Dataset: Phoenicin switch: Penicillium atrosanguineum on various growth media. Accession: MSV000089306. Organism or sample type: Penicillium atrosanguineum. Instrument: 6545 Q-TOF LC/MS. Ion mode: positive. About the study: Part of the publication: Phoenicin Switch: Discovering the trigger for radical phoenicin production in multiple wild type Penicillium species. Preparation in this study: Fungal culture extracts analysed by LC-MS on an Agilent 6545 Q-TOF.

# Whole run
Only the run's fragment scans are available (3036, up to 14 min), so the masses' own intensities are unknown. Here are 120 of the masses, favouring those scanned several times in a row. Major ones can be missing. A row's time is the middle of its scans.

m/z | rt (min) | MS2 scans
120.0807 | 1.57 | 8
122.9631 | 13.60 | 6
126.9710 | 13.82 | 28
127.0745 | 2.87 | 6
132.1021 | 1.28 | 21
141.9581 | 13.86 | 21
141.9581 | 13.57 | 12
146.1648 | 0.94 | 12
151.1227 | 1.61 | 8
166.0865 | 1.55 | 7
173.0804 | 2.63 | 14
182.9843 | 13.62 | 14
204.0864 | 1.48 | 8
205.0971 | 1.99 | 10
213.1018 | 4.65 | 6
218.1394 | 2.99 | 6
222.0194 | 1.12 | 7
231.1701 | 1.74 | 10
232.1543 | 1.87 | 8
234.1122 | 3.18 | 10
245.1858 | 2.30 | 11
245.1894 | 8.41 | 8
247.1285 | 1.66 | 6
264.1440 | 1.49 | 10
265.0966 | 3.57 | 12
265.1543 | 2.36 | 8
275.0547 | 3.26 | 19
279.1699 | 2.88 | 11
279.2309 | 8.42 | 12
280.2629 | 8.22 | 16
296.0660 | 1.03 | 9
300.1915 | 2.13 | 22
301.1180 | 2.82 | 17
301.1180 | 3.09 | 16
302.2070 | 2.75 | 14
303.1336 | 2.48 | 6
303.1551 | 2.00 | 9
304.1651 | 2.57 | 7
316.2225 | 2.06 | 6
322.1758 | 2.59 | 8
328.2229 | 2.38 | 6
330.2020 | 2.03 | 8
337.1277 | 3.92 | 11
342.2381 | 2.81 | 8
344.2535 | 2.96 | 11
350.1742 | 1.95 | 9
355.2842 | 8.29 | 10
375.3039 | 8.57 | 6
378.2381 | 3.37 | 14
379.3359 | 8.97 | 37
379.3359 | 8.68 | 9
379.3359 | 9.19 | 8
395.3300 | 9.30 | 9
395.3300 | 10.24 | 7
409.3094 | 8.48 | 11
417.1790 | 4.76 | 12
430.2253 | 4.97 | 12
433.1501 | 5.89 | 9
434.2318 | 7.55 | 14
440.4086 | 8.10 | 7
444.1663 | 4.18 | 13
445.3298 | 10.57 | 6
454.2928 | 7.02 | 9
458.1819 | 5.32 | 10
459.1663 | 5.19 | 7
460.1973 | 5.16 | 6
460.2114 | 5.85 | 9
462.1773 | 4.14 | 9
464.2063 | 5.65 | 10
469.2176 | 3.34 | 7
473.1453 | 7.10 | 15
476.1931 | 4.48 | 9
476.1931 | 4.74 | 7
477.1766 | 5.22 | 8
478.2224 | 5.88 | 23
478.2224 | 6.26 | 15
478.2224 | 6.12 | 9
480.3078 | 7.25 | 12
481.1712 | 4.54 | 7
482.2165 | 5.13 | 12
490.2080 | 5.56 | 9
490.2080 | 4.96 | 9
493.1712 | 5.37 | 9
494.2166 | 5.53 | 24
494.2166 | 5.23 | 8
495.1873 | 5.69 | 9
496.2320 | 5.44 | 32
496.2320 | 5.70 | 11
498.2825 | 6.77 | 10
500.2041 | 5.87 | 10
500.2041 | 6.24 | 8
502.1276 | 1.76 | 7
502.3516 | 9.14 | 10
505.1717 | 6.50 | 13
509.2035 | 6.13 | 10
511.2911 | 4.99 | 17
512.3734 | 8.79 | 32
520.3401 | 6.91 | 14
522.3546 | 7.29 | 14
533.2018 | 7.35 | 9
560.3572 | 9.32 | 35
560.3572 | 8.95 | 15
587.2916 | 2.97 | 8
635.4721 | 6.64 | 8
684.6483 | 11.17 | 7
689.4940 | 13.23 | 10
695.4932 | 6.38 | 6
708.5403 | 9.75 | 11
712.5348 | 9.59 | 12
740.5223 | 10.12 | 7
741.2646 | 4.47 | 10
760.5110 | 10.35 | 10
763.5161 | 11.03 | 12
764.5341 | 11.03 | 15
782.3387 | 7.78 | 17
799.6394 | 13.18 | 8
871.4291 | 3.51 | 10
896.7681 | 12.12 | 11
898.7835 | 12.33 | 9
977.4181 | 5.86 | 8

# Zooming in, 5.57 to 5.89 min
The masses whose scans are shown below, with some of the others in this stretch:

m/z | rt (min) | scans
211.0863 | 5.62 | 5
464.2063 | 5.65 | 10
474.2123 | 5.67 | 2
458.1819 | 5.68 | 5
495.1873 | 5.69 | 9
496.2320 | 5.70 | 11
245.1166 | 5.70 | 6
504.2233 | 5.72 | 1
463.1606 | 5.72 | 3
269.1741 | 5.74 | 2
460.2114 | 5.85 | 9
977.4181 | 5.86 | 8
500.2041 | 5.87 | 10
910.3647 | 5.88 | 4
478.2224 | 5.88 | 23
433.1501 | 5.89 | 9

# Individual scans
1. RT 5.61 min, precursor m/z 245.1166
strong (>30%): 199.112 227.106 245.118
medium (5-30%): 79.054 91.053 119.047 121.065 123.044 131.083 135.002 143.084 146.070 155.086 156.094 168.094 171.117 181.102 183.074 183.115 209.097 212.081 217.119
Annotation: Composition C15H17O3+; not identified further.
Annotated peaks:
245.118: C15H17O3+ precursor
227.106: C15H15O2+
209.097: C15H13O+
199.112: C14H15O+
181.102: C14H13+
171.117: C13H15+
168.094: C13H12+•
156.094: C12H12+•
155.086: C12H11+
123.044: C7H7O2+
121.065: C8H9O+
79.054: C6H7+

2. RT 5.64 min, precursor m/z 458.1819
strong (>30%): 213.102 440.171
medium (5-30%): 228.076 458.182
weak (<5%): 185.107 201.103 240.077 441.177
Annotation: Composition C25H24N5O4+; not identified further. Likely class: Diazanaphthalenes.
Annotated peaks:
458.182: C25H24N5O4+ precursor
440.171: C25H22N5O3+
228.076: C12H10N3O2+
213.102: C13H13N2O+

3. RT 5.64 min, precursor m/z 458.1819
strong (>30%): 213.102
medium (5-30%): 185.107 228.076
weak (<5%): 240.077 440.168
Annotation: Composition C25H24N5O4+; not identified further.
Annotated peaks:
228.076: C12H10N3O2+
213.102: C13H13N2O+
185.107: C12H13N2+

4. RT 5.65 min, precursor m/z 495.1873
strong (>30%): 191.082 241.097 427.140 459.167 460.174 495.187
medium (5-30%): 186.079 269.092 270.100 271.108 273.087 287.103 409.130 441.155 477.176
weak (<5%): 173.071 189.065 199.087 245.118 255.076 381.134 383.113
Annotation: C25H27N4O7+; most likely C25H26N4O7 as [M+H]+. No structure assigned.
Annotated peaks:
495.187: C25H27N4O7+ precursor
477.176: C25H25N4O6+
460.174: C25H24N4O5+•
459.167: C25H23N4O5+
441.155: C25H21N4O4+
427.140: C24H19N4O4+
409.130: C24H17N4O3+
287.103: C15H15N2O4+
273.087: C14H13N2O4+
271.108: C15H15N2O3+
270.100: C15H14N2O3+•
269.092: C15H13N2O3+
255.076: C14H11N2O3+
241.097: C14H13N2O2+
191.082: C10H11N2O2+
186.079: C11H10N2O+•

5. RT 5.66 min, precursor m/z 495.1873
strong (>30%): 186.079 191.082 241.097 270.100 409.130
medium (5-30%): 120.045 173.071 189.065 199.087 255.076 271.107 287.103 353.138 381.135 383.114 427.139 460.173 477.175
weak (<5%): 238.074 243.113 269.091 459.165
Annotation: C25H27N4O7+; most likely C25H26N4O7 as [M+H]+. No structure assigned. Likely class: Carboxylic acids and derivatives.
Annotated peaks:
477.175: C25H25N4O6+
427.139: C24H19N4O4+
383.114: C22H15N4O3+
287.103: C15H15N2O4+
271.107: C15H15N2O3+
270.100: C15H14N2O3+•
255.076: C14H11N2O3+
241.097: C14H13N2O2+
199.087: C12H11N2O+
191.082: C10H11N2O2+
189.065: C10H9N2O2+
186.079: C11H10N2O+•
173.071: C10H9N2O+
120.045: C7H6NO+
Possible structures for C25H26N4O7 [M+H]+ (probability):
COC(=O)C(CC1(O)c2ccccc2N2C(=O)C(C)N(O)C21)n1c(C(C)O)nc2ccccc2c1=O (in silico) 0.21
other 0.79

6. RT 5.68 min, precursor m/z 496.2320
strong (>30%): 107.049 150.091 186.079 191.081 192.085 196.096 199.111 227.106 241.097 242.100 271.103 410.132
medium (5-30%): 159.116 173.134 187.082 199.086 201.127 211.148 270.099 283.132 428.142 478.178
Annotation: Ion formula probably C28H34NO7+. A better scan would help confirm this.

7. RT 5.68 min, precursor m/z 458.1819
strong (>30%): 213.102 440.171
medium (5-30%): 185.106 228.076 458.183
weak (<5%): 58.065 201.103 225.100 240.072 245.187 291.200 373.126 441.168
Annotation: Composition C25H24N5O4+; not identified further.
Annotated peaks:
458.183: C25H24N5O4+ precursor
440.171: C25H22N5O3+
228.076: C12H10N3O2+
213.102: C13H13N2O+

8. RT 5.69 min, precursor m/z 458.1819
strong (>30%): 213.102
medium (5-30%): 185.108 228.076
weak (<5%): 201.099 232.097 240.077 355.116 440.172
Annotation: Composition C25H24N5O4+; not identified further. Likely class: Diazanaphthalenes.
Annotated peaks:
228.076: C12H10N3O2+
213.102: C13H13N2O+
185.108: C12H13N2+

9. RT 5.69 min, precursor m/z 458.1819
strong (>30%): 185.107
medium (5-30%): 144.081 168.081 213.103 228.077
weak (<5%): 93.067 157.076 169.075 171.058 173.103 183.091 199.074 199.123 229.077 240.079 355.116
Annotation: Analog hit: BRD-K35234321-001-01-9 | CC1C(=O)N2c3ccccc3C3(O)CC4C(=O)NC(C)(c5nc6ccccc6c(=O)n54)N1C23 | [M+H]+ | delta +14.0157 | +CH2. Likely C25H23N5O4, observed as [M+H]+. Probably one more CH2 (methylated form or homolog); the site is not known. Treat the relationship as a lead only.
Annotated peaks:
228.077: C12H10N3O2+
213.103: C13H13N2O+
185.107: C12H13N2+
183.091: C12H11N2+
173.103: C6H13N4O2+
169.075: C11H9N2+
168.081: C12H10N+
144.081: C10H10N+

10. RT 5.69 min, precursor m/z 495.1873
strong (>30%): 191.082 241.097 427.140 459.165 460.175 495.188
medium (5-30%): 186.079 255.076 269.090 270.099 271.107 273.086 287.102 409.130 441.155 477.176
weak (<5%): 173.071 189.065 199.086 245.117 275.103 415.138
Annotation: C25H27N4O7+; most likely C25H26N4O7 as [M+H]+. No structure assigned.
Annotated peaks:
495.188: C25H27N4O7+ precursor
477.176: C25H25N4O6+
460.175: C25H24N4O5+•
459.165: C25H23N4O5+
441.155: C25H21N4O4+
427.140: C24H19N4O4+
409.130: C24H17N4O3+
287.102: C15H15N2O4+
273.086: C14H13N2O4+
271.107: C15H15N2O3+
270.099: C15H14N2O3+•
255.076: C14H11N2O3+
241.097: C14H13N2O2+
191.082: C10H11N2O2+
189.065: C10H9N2O2+
186.079: C11H10N2O+•

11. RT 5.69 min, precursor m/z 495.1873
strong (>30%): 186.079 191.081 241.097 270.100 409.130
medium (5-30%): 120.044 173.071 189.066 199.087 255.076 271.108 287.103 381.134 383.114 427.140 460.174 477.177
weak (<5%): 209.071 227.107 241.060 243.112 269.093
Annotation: C25H27N4O7+; most likely C25H26N4O7 as [M+H]+. No structure assigned.
Annotated peaks:
477.177: C25H25N4O6+
427.140: C24H19N4O4+
383.114: C22H15N4O3+
287.103: C15H15N2O4+
271.108: C15H15N2O3+
270.100: C15H14N2O3+•
255.076: C14H11N2O3+
243.112: C14H15N2O2+
241.097: C14H13N2O2+
241.060: C13H9N2O3+
227.107: C15H15O2+
209.071: C13H9N2O+
191.081: C10H11N2O2+
189.066: C10H9N2O2+
186.079: C11H10N2O+•
173.071: C10H9N2O+
120.044: C7H6NO+
Possible structures for C25H26N4O7 [M+H]+ (probability):
COC(=O)C(CC1(O)c2ccccc2N2C(=O)C(C)N(O)C21)n1c(C(C)O)nc2ccccc2c1=O (in silico) 0.21
other 0.79

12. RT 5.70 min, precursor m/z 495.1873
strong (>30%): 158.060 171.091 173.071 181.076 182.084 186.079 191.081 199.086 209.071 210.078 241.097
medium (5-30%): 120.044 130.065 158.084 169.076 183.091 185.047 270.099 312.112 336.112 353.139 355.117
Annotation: Reads as calcium adduct ion (CaC15H38N3O10Cl+).

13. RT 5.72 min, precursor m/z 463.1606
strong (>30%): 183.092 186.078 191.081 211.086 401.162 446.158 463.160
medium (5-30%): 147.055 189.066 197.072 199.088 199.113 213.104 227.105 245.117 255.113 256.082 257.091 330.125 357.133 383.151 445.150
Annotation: C24H23N4O6+; most likely C24H22N4O6 as [M+H]+. No structure assigned.
Annotated peaks:
463.160: C24H23N4O6+ precursor
446.158: C24H22N4O5+•
445.150: C24H21N4O5+
401.162: C23H21N4O3+
383.151: C23H19N4O2+
330.125: C22H18O3+•
257.091: C14H13N2O3+
256.082: C11H14NO6+
255.113: C15H15N2O2+
245.117: C15H17O3+
227.105: C13H13N3O+•
211.086: C13H11N2O+
197.072: C12H9N2O+
191.081: C10H11N2O2+
189.066: C10H9N2O2+
186.078: C11H10N2O+•
183.092: C12H11N2+
147.055: C8H7N2O+
Possible structures for C24H22N4O6 [M+H]+ (probability):
CC(O)c1nc2ccccc2c(=O)n1C1CC2(OC1=O)c1ccccc1N1C(=O)C(C)N(O)C12 (in silico) 0.18
other 0.82

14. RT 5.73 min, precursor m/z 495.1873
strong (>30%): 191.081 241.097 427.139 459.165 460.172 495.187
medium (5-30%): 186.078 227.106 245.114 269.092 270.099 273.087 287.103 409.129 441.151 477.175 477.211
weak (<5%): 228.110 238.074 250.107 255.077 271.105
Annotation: C25H27N4O7+; most likely C25H26N4O7 as [M+H]+. No structure assigned.
Annotated peaks:
495.187: C25H27N4O7+ precursor
477.175: C25H25N4O6+
460.172: C25H24N4O5+•
459.165: C25H23N4O5+
441.151: C22H23N3O7+•
427.139: C24H19N4O4+
287.103: C15H15N2O4+
273.087: C14H13N2O4+
270.099: C15H14N2O3+•
269.092: C15H13N2O3+
255.077: C14H11N2O3+
250.107: C13H16NO4+
245.114: C10H17N2O5+
241.097: C14H13N2O2+
227.106: C15H15O2+
191.081: C10H11N2O2+
186.078: C11H10N2O+•

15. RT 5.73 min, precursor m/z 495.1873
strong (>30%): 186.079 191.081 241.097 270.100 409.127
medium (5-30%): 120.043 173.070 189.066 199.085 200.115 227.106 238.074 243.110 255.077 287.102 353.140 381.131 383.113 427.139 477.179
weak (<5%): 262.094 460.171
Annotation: C25H27N4O7+; most likely C25H26N4O7 as [M+H]+. No structure assigned.
Annotated peaks:
477.179: C25H25N4O6+
427.139: C24H19N4O4+
381.131: C20H19N3O5+•
287.102: C15H15N2O4+
270.100: C15H14N2O3+•
255.077: C14H11N2O3+
241.097: C14H13N2O2+
227.106: C15H15O2+
191.081: C10H11N2O2+
189.066: C10H9N2O2+
186.079: C11H10N2O+•
173.070: C10H9N2O+
Possible structures for C25H26N4O7 [M+H]+ (probability):
COC(=O)C(CC1(O)c2ccccc2N2C(=O)C(C)N(O)C21)n1c(C(C)O)nc2ccccc2c1=O (in silico) 0.21
other 0.79

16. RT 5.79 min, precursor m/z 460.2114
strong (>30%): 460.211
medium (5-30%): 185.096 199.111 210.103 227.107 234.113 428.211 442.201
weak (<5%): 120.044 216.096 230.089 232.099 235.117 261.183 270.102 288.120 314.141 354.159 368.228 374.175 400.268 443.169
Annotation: Composition C28H30NO5+; not identified further.
Annotated peaks:
460.211: C28H30NO5+ precursor
442.201: C28H28NO4+
374.175: C24H24NO3+
234.113: C13H16NO3+
227.107: C15H15O2+
210.103: C15H14O+•
199.111: C14H15O+
185.096: C13H13O+
120.044: C7H6NO+

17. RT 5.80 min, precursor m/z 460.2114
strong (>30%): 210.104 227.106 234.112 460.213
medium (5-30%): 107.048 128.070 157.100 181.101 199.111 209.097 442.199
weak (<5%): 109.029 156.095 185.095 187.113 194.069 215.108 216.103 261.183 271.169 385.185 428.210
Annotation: Composition C28H30NO5+; not identified further.
Annotated peaks:
460.213: C28H30NO5+ precursor
442.199: C28H28NO4+
234.112: C13H16NO3+
227.106: C15H15O2+
216.103: C13H14NO2+
210.104: C15H14O+•
199.111: C14H15O+
181.101: C14H13+
128.070: C6H10NO2+
107.048: C7H7O+

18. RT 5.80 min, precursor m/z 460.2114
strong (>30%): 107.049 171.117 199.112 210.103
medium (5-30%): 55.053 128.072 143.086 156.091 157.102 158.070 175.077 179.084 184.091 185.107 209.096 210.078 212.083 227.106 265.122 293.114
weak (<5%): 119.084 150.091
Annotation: Ion formula probably C28H30NO5+. A better scan would help confirm this.
Annotated peaks:
265.122: C18H17O2+
227.106: C15H15O2+
210.103: C15H14O+•
209.096: C15H13O+
199.112: C14H15O+
171.117: C13H15+
150.091: C9H12NO+
119.084: C9H11+
107.049: C7H7O+

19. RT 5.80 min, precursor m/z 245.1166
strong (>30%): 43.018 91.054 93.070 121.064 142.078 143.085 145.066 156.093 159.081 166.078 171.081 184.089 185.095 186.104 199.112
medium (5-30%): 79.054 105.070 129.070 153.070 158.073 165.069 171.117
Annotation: Composition C15H17O3+; not identified further.
Annotated peaks:
199.112: C14H15O+
186.104: C13H14O+•
185.095: C13H13O+
184.089: C13H12O+•
171.117: C13H15+
171.081: C12H11O+
166.078: C13H10+•
165.069: C13H9+
158.073: C11H10O+•
156.093: C12H12+•
153.070: C12H9+
145.066: C10H9O+
143.085: C11H11+
142.078: C11H10+•
129.070: C10H9+
121.064: C8H9O+
105.070: C8H9+
93.070: C7H9+
91.054: C7H7+
79.054: C6H7+
43.018: C2H3O+

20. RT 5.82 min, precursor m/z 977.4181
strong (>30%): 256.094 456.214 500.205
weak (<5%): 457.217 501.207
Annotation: Ion formula probably C56H62N2NaO12+.
Annotated peaks:
456.214: C27H31NNaO4+
256.094: C13H15NNaO3+

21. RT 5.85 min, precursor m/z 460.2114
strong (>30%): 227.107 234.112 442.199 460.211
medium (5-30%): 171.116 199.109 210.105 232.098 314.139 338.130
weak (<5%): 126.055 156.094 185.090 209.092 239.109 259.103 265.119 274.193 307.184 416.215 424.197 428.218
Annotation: Composition C28H30NO5+; not identified further.
Annotated peaks:
460.211: C28H30NO5+ precursor
442.199: C28H28NO4+
338.130: C24H18O2+•
314.139: C18H20NO4+
234.112: C13H16NO3+
227.107: C15H15O2+
171.116: C13H15+

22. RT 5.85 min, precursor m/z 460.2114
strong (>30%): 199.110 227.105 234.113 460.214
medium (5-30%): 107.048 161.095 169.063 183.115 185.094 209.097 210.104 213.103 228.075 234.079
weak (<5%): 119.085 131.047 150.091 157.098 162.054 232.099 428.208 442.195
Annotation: Composition C28H30NO5+; not identified further.
Annotated peaks:
460.214: C28H30NO5+ precursor
234.113: C13H16NO3+
227.105: C15H15O2+
210.104: C15H14O+•
209.097: C15H13O+
161.095: C11H13O+
119.085: C9H11+
107.048: C7H7O+

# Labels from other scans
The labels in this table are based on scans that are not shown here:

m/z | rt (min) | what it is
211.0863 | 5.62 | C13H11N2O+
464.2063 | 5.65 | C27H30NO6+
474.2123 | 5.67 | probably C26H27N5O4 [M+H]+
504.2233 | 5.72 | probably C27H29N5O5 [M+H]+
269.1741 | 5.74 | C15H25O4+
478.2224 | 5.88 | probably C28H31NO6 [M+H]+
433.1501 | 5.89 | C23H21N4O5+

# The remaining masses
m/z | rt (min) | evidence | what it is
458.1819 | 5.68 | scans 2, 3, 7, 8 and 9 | probably C25H23N5O4 [M+H]+
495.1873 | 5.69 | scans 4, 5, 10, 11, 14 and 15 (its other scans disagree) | probably C25H26N4O7 [M+H]+
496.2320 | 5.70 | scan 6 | tentatively C28H34NO7+
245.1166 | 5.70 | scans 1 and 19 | C15H17O3+
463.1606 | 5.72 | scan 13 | probably C24H22N4O6 [M+H]+
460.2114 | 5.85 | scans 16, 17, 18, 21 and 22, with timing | probably [M+H-H2O]+ of the molecule that gives 478.2224 (C28H31NO6)
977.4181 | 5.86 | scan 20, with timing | probably [2M+Na]+ of the molecule that gives 478.2224 (C28H31NO6)
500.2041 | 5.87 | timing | probably [M+Na]+ of the molecule that gives 478.2224 (C28H31NO6)
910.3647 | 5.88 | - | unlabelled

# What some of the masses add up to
- At 5.88 min, 4 masses probably come from one molecule, C28H31NO6: 478.2224 [M+H]+, 500.2041 [M+Na]+, 460.2114 [M+H-H2O]+ and 977.4181 [2M+Na]+.